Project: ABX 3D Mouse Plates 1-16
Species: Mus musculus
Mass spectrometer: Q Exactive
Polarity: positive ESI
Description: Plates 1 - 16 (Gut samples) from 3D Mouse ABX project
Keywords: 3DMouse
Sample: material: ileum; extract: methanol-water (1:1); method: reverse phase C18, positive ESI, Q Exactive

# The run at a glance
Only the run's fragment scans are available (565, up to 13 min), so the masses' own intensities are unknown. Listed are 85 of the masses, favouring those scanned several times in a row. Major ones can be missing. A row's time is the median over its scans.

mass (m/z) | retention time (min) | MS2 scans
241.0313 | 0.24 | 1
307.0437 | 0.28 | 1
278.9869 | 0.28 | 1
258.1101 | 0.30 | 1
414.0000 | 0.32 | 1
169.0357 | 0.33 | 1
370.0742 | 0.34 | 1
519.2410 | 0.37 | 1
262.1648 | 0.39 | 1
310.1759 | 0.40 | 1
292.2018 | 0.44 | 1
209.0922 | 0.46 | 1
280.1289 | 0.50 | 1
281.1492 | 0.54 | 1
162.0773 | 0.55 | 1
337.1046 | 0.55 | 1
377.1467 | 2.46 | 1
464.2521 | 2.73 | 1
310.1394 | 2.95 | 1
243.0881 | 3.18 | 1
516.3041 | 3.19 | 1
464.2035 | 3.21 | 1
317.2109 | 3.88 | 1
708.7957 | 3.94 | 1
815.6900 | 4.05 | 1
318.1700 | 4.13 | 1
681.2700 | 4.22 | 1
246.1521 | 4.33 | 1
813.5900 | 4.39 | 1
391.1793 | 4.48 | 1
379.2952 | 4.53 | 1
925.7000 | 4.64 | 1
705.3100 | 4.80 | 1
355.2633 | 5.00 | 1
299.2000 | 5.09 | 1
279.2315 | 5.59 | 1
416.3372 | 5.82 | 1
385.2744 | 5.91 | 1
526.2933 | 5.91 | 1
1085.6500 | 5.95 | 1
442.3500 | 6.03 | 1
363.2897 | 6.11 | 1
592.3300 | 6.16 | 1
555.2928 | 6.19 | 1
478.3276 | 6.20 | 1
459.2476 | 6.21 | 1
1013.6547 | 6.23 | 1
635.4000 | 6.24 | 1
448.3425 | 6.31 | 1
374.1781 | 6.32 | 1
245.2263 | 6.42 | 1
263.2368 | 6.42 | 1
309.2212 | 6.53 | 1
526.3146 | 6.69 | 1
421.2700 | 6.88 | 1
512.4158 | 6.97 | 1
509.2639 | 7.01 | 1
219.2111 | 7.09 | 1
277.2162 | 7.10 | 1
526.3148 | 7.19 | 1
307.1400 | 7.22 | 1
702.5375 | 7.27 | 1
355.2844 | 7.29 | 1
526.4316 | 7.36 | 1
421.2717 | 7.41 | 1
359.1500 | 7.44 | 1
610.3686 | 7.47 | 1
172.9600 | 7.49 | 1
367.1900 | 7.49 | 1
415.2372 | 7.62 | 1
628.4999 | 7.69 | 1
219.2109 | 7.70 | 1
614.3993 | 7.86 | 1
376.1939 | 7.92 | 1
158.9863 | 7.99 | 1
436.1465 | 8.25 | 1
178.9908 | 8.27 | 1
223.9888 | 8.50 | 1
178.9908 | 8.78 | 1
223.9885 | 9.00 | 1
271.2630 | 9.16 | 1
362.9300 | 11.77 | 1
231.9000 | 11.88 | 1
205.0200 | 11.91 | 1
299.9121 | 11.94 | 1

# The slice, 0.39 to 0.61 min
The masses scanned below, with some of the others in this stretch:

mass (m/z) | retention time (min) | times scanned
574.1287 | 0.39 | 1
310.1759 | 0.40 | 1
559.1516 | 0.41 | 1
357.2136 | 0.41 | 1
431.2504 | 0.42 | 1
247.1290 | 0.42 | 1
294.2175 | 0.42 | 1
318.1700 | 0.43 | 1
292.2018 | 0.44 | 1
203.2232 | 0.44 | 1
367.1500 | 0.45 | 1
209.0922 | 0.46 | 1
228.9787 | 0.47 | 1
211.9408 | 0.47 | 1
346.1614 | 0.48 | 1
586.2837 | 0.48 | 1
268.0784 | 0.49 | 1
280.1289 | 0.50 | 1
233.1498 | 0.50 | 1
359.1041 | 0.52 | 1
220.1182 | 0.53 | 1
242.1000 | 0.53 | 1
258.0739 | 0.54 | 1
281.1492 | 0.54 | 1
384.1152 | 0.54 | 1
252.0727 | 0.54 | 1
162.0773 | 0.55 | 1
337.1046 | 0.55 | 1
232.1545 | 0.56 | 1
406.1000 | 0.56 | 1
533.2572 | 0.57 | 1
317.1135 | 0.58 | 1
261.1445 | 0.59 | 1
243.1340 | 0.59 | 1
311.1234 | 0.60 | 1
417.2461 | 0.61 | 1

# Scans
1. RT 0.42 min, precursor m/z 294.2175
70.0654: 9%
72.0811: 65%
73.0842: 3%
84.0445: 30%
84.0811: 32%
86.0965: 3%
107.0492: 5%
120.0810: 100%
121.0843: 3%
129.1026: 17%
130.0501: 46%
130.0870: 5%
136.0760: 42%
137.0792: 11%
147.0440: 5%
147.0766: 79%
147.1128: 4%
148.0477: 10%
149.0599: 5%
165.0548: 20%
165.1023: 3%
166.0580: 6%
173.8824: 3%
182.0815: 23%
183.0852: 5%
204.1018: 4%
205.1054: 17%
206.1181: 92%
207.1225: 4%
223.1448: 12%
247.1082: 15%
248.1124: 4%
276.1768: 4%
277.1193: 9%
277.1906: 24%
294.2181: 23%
C16H28N3O2+; most likely C16H27N3O2 as [M+H]+. No structure assigned. Estimated probability 0.88.
Fragment ions:
m/z 70.0654 C4H8N+
m/z 72.0811 C4H10N+
m/z 84.0445 C4H6NO+
m/z 84.0811 C5H10N+
m/z 107.0492 C7H7O+
m/z 120.0810 C8H10N+
m/z 129.1026 C6H13N2O+
m/z 130.0870 C6H12NO2+
m/z 136.0760 C8H10NO+
m/z 147.0440 C9H7O2+
m/z 149.0599 C9H9O2+
m/z 206.1181 C12H16NO2+
m/z 223.1448 C12H19N2O2+
m/z 277.1906 C16H25N2O2+
m/z 294.2181 precursor
Possible structures for C16H27N3O2 [M+H]+ (probability):
Cc1ccc(OCC(=O)NCCCNCCCCN)cc1 (in silico) 0.10
Cc1ccccc1OCC(=O)NCCCNCCCCN (in silico) 0.07
not listed 0.83

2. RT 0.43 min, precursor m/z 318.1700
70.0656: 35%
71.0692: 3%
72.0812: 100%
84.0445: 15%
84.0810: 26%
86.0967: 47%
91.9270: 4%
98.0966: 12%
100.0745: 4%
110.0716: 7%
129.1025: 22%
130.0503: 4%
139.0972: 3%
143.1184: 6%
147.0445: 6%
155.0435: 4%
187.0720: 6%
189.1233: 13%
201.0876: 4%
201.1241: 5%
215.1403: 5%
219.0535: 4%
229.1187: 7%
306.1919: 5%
Fragments with one fitting formula: 143.1184 C7H15N2O+, 129.1025 C6H13N2O+, 110.0716 C5H8N3+, 98.0966 C6H12N+, 86.0967 C5H12N+, 84.0810 C5H10N+, 84.0445 C4H6NO+, 72.0812 C4H10N+, 70.0656 C4H8N+. Often a marker: 86.0967 (leucine or isoleucine immonium), 84.0810 (lysine or pipecolate immonium), 70.0656 (proline immonium); isomers are possible. No confident formula. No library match.

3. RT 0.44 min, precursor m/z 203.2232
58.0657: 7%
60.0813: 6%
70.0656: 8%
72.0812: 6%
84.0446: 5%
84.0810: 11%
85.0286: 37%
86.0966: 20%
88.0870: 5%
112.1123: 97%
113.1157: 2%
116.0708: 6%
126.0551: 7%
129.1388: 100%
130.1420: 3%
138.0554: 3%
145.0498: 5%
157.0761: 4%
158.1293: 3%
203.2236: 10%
[M+H]+ of C10H26N4: Spermine, NCCCNCCCCNCCCN.

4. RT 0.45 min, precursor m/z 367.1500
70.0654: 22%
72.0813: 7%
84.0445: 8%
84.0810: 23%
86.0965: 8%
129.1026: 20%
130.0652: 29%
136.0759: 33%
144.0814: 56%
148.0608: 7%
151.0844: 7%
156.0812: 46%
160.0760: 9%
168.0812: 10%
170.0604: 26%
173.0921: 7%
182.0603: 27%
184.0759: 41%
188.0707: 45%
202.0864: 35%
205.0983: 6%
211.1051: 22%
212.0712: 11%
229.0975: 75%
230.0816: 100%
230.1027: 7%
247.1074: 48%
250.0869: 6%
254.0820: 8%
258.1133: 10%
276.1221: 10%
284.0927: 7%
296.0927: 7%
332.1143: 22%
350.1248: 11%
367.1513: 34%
Neutral losses: NH3 to 350.1248, H2O + NH3 to 332.1143. Candidate ion formulas, none certain: C17H23N2O7+ 0.85. Under C17H23N2O7+: fragment formulas: 350.1248 C17H20NO7+, 332.1143 C17H18NO6+, 296.0927 C17H14NO4+, 284.0927 C16H14NO4+, 258.1133 C15H16NO3+, 254.0820 C15H12NO3+, 250.0869 C16H12NO2+, 247.1074 C13H15N2O3+, 230.0816 C13H12NO3+, 229.0975 C13H13N2O2+, 205.0983 C11H13N2O2+, 202.0864 C12H12NO2+, 188.0707 C11H10NO2+, 184.0759 C12H10NO+, 182.0603 C12H8NO+, 173.0921 C7H13N2O3+, 170.0604 C11H8NO+, 168.0812 C12H10N+, 160.0760 C10H10NO+, 156.0812 C11H10N+, 148.0608 C5H10NO4+, 144.0814 C10H10N+, 136.0759 C8H10NO+, 130.0652 C9H8N+, 129.1026 C6H13N2O+, 86.0965 C5H12N+, 84.0810 C5H10N+, 84.0445 C4H6NO+, 72.0813 C4H10N+, 70.0654 C4H8N+. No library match.

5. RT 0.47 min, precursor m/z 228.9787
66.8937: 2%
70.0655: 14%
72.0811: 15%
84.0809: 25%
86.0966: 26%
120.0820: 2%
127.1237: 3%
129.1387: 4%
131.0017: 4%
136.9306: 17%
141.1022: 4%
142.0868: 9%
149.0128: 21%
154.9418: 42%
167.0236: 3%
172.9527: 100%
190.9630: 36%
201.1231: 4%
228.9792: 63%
Likely inorganic or metal-containing ion. A better scan would help confirm this. Estimated probability 0.78.

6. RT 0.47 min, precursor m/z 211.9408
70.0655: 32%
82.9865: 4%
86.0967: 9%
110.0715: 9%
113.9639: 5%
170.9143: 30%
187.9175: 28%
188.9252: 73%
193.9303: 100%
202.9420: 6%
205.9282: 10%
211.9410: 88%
Likely inorganic or metal-containing ion. Estimated probability 0.80.

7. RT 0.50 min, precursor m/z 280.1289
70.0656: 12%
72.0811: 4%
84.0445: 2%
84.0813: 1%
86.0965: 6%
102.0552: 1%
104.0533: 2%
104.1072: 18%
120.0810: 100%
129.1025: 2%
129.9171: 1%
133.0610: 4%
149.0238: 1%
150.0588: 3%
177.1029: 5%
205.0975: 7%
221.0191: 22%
Likely Phe-Gly-Gly, NC(Cc1ccccc1)C(=O)NCC(=O)NCC(=O)O or a close isomer (C13H17N3O4, [M+H]+). Estimated probability 0.77.
Fragment ions:
m/z 70.0656 C4H8N+
m/z 86.0965 C5H12N+
m/z 104.1072 C5H14NO+
m/z 120.0810 C8H10N+
m/z 177.1029 C10H13N2O+
m/z 205.0975 C11H13N2O2+

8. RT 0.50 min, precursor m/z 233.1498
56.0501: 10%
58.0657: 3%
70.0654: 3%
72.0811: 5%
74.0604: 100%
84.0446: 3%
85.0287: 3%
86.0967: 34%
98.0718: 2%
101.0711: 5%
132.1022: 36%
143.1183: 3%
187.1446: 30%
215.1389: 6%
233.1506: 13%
C10H21N2O4+; most likely C10H20N2O4 as [M+H]+. No structure assigned. Estimated probability 0.99. Class: Carboxylic acids and derivatives.
Fragment ions:
m/z 56.0501 C3H6N+
m/z 72.0811 C4H10N+
m/z 74.0604 C3H8NO+
m/z 86.0967 C5H12N+
m/z 101.0711 C4H9N2O+
m/z 132.1022 C6H14NO2+
m/z 187.1446 C9H19N2O2+
m/z 215.1389 C10H19N2O3+
m/z 233.1506 precursor

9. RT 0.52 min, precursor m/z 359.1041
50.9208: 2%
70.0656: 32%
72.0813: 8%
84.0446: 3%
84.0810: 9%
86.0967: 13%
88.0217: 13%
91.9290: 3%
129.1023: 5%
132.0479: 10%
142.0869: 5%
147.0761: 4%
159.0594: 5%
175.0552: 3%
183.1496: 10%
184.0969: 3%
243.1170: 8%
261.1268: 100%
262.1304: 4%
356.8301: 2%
Likely Phosphopantetheine, CC(C)(COP(=O)(O)O)C(O)C(=O)NCCC(=O)NCCS (C11H23N2O7PS, [M+H]+). Estimated probability 0.73. Class: Organic phosphoric acids and derivatives.
Fragment ions:
m/z 70.0656 C4H8N+
m/z 72.0813 C4H10N+
m/z 84.0810 C5H10N+
m/z 86.0967 C5H12N+
m/z 88.0217 C3H6NS+
m/z 129.1023 C6H13N2O+
m/z 132.0479 C5H10NOS+ (*CCC(=O)NCCS)
m/z 142.0869 C7H12NO2+
m/z 159.0594 C6H11N2OS+
m/z 183.1496 C10H19N2O+
m/z 261.1268 C11H21N2O3S+ (*CC(C)(C)C(O)C(=O)NCCC(=O)NCCS)
Possible structures for C11H23N2O7PS [M+H]+ (probability):
Phosphopantetheine, CC(C)(COP(=O)(O)O)C(O)C(=O)NCCC(=O)NCCS 0.73
4'-Phosphopantetheine, CC(C)(COO[PH](=O)O)C(O)C(=O)NCCC(=O)NCCS 0.07
CC(C)(CO)C(OP(=O)(O)O)C(=O)NCCC(=O)NCCS 0.03
not listed 0.17

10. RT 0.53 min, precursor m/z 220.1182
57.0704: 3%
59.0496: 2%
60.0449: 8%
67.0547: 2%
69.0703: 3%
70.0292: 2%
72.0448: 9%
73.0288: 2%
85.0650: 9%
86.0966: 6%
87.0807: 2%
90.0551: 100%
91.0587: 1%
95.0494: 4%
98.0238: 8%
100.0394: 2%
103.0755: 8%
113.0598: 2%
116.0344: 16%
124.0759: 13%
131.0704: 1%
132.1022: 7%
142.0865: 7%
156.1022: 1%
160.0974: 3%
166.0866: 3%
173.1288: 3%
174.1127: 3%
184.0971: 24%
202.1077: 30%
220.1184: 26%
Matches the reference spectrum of pantothenic acid. Formula C9H17NO5, ion [M+H]+, structure C(O)(C(=O)NCCC(=O)O)C(C)(C)CO. Class: Organic oxygen compounds / Organooxygen compounds.
Fragment ions:
m/z 57.0704 C4H9+
m/z 59.0496 C3H7O+
m/z 67.0547 C5H7+
m/z 69.0703 C5H9+
m/z 70.0292 C3H4NO+
m/z 72.0448 C3H6NO+
m/z 73.0288 C3H5O2+
m/z 85.0650 C5H9O+
m/z 86.0966 C5H12N+
m/z 87.0807 C5H11O+
m/z 90.0551 C3H8NO2+
m/z 95.0494 C6H7O+
m/z 98.0238 C4H4NO2+
m/z 100.0394 C4H6NO2+
m/z 103.0755 C5H11O2+ (*C(O)C(C)(C)CO)
m/z 113.0598 C6H9O2+
m/z 116.0344 C4H6NO3+ (*C(=O)NCCC(=O)O)
m/z 124.0759 C7H10NO+
m/z 131.0704 C6H11O3+ (*C(=O)C(O)C(C)(C)CO)
m/z 142.0865 C7H12NO2+
m/z 156.1022 C8H14NO2+
m/z 160.0974 C7H14NO3+ (*CNC(=O)C(O)C(C)(C)CO)
m/z 166.0866 C9H12NO2+
m/z 174.1127 C8H16NO3+
m/z 184.0971 C9H14NO3+
m/z 202.1077 C9H16NO4+
m/z 220.1184 precursor

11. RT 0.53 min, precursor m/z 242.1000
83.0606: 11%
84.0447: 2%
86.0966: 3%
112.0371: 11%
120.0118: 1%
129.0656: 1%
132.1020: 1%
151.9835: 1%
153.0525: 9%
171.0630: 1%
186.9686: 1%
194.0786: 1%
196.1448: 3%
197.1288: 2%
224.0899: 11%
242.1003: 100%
Comes out with scan 10, and the two masses fit one molecule, C9H17NO5, as [M+H]+ there and [M+Na]+ here. Likely pantothenic acid, CC(C)(CO)C(O)C(=O)NCCC(=O)O (C9H17NO5, [M+Na]+). Estimated probability 0.88.
Fragment ions:
m/z 84.0447 C4H6NO+
m/z 86.0966 C5H12N+
m/z 112.0371 C3H7NNaO2+
m/z 132.1020 C6H14NO2+
m/z 153.0525 C6H10NaO3+
m/z 171.0630 C6H12NaO4+
m/z 194.0786 C8H13NNaO3+
m/z 224.0899 C9H15NNaO4+
m/z 242.1003 precursor
Possible structures for C9H17NO5 [M+Na]+ (probability):
pantothenic acid, CC(C)(CO)C(O)C(=O)NCCC(=O)O 0.88
not listed 0.12

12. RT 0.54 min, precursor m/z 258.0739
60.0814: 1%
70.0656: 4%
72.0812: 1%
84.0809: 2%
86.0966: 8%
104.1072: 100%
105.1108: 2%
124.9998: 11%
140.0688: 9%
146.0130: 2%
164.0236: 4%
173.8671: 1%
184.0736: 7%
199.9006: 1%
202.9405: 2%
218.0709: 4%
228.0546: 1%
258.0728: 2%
Appears at about the same time as scan 10, and the two masses fit one molecule, C9H17NO5, as [M+H]+ there and [M+K]+ here. Likely pantothenic acid, CC(C)(CO)C(O)C(=O)NCCC(=O)O (C9H17NO5, [M+K]+). This ion alone may not settle the call. Estimated probability 0.72.
Fragment ions:
m/z 70.0656 C4H8N+
m/z 86.0966 C5H12N+
m/z 104.1072 C5H14NO+
m/z 124.9998 C4H6KO2+
m/z 258.0728 precursor

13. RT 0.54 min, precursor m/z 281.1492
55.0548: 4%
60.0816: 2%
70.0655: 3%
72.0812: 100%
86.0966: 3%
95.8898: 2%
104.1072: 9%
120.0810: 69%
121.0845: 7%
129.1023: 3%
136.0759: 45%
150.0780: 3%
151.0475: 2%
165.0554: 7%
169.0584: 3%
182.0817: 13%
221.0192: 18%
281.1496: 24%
Likely Val-Tyr, CC(C)C(N)C(=O)NC(Cc1ccc(O)cc1)C(=O)O or a close isomer (C14H20N2O4, [M+H]+). Estimated probability 0.84. Class: Carboxylic acids and derivatives.
Fragment ions:
m/z 72.0812 C4H10N+
m/z 104.1072 C5H14NO+
m/z 120.0810 C8H10N+
m/z 136.0759 C8H10NO+
m/z 165.0554 C9H9O3+
m/z 182.0817 C9H12NO3+
m/z 281.1496 precursor

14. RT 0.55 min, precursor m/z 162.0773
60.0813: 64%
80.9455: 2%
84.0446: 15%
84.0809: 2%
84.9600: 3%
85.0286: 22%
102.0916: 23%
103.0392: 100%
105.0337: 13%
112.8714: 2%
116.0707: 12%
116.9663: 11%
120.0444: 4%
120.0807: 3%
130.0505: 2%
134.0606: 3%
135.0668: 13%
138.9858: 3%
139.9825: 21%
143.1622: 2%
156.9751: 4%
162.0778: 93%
Best ion formula, uncertain: C7H8N5+. May be an in-source fragment.

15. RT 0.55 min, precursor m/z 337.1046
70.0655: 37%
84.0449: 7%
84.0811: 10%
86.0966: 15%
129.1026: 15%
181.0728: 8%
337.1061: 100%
Fragments with one fitting formula: 129.1026 C6H13N2O+, 86.0966 C5H12N+, 84.0811 C5H10N+, 84.0449 C4H6NO+, 70.0655 C4H8N+. Often a marker: 86.0966 (leucine or isoleucine immonium), 84.0811 (lysine or pipecolate immonium), 84.0449 (glutamate or glutamine fragment); isomers are possible. Candidate ion formulas, none certain: C16H13N6O3+ 0.46. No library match.

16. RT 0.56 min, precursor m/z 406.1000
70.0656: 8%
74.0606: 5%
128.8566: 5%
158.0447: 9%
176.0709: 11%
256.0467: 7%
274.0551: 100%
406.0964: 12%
Fragments with one fitting formula: 70.0656 C4H8N+. No confident formula. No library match.

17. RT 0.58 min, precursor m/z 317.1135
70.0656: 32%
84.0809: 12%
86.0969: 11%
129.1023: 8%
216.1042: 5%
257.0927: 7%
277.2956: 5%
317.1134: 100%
Neutral losses: C2H4O2 to 257.0927. Candidate ion formulas, none certain: C16H17N2O5+ 0.87. Top candidate: [M+H]+ of C16H16N2O5. Under C16H17N2O5+: assigned product ions: 257.0927 C14H13N2O3+, 84.0809 C5H10N+, 70.0656 C4H8N+. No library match.

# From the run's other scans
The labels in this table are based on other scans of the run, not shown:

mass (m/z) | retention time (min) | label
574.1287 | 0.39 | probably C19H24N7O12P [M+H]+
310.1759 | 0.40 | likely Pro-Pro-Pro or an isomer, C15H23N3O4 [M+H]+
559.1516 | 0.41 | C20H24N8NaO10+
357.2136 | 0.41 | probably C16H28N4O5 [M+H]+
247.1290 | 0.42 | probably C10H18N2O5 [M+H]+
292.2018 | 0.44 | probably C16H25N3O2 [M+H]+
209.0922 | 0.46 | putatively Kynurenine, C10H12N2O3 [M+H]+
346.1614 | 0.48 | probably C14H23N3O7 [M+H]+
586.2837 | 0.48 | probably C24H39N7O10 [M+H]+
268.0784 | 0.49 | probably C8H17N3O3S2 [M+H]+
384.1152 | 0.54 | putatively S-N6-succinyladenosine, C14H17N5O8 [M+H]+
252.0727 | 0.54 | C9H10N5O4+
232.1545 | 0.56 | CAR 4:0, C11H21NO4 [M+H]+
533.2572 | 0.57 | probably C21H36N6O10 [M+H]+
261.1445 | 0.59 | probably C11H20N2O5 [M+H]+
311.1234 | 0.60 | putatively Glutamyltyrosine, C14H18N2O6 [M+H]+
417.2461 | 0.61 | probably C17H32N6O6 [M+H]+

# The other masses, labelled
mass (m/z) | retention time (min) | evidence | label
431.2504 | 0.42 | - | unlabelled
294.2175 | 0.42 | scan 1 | probably C16H27N3O2 [M+H]+
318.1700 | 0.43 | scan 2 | unlabelled
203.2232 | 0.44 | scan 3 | likely Spermine, C10H26N4 [M+H]+
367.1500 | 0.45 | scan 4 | unlabelled
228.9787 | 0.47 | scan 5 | probably an inorganic or metal-containing ion
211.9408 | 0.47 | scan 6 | probably an inorganic or metal-containing ion
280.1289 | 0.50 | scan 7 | likely Phe-Gly-Gly or an isomer, C13H17N3O4 [M+H]+
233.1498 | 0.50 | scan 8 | probably C10H20N2O4 [M+H]+
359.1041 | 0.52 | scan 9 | likely Phosphopantetheine, C11H23N2O7PS [M+H]+
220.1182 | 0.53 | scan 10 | putatively pantothenic acid, C9H17NO5 [M+H]+
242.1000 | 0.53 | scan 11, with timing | probably [M+Na]+ of the molecule that gives 220.1182 (putatively pantothenic acid)
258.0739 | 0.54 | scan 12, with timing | probably [M+K]+ of the molecule that gives 220.1182 (putatively pantothenic acid)
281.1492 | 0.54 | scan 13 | likely Val-Tyr or an isomer, C14H20N2O4 [M+H]+
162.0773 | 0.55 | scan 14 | tentatively C7H8N5+
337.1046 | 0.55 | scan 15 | unlabelled
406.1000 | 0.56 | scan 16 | unlabelled
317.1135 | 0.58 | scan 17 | unlabelled
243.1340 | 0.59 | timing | probably [M+H-H2O]+ of the molecule that gives 261.1445 (C11H20N2O5)

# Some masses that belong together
- At 0.53 min, 3 masses probably come from one molecule, putatively pantothenic acid (C9H17NO5): 220.1182 [M+H]+, 242.1000 [M+Na]+ and 258.0739 [M+K]+.
- At 0.59 min, 2 masses probably come from one molecule, C11H20N2O5: 261.1445 [M+H]+ and 243.1340 [M+H-H2O]+.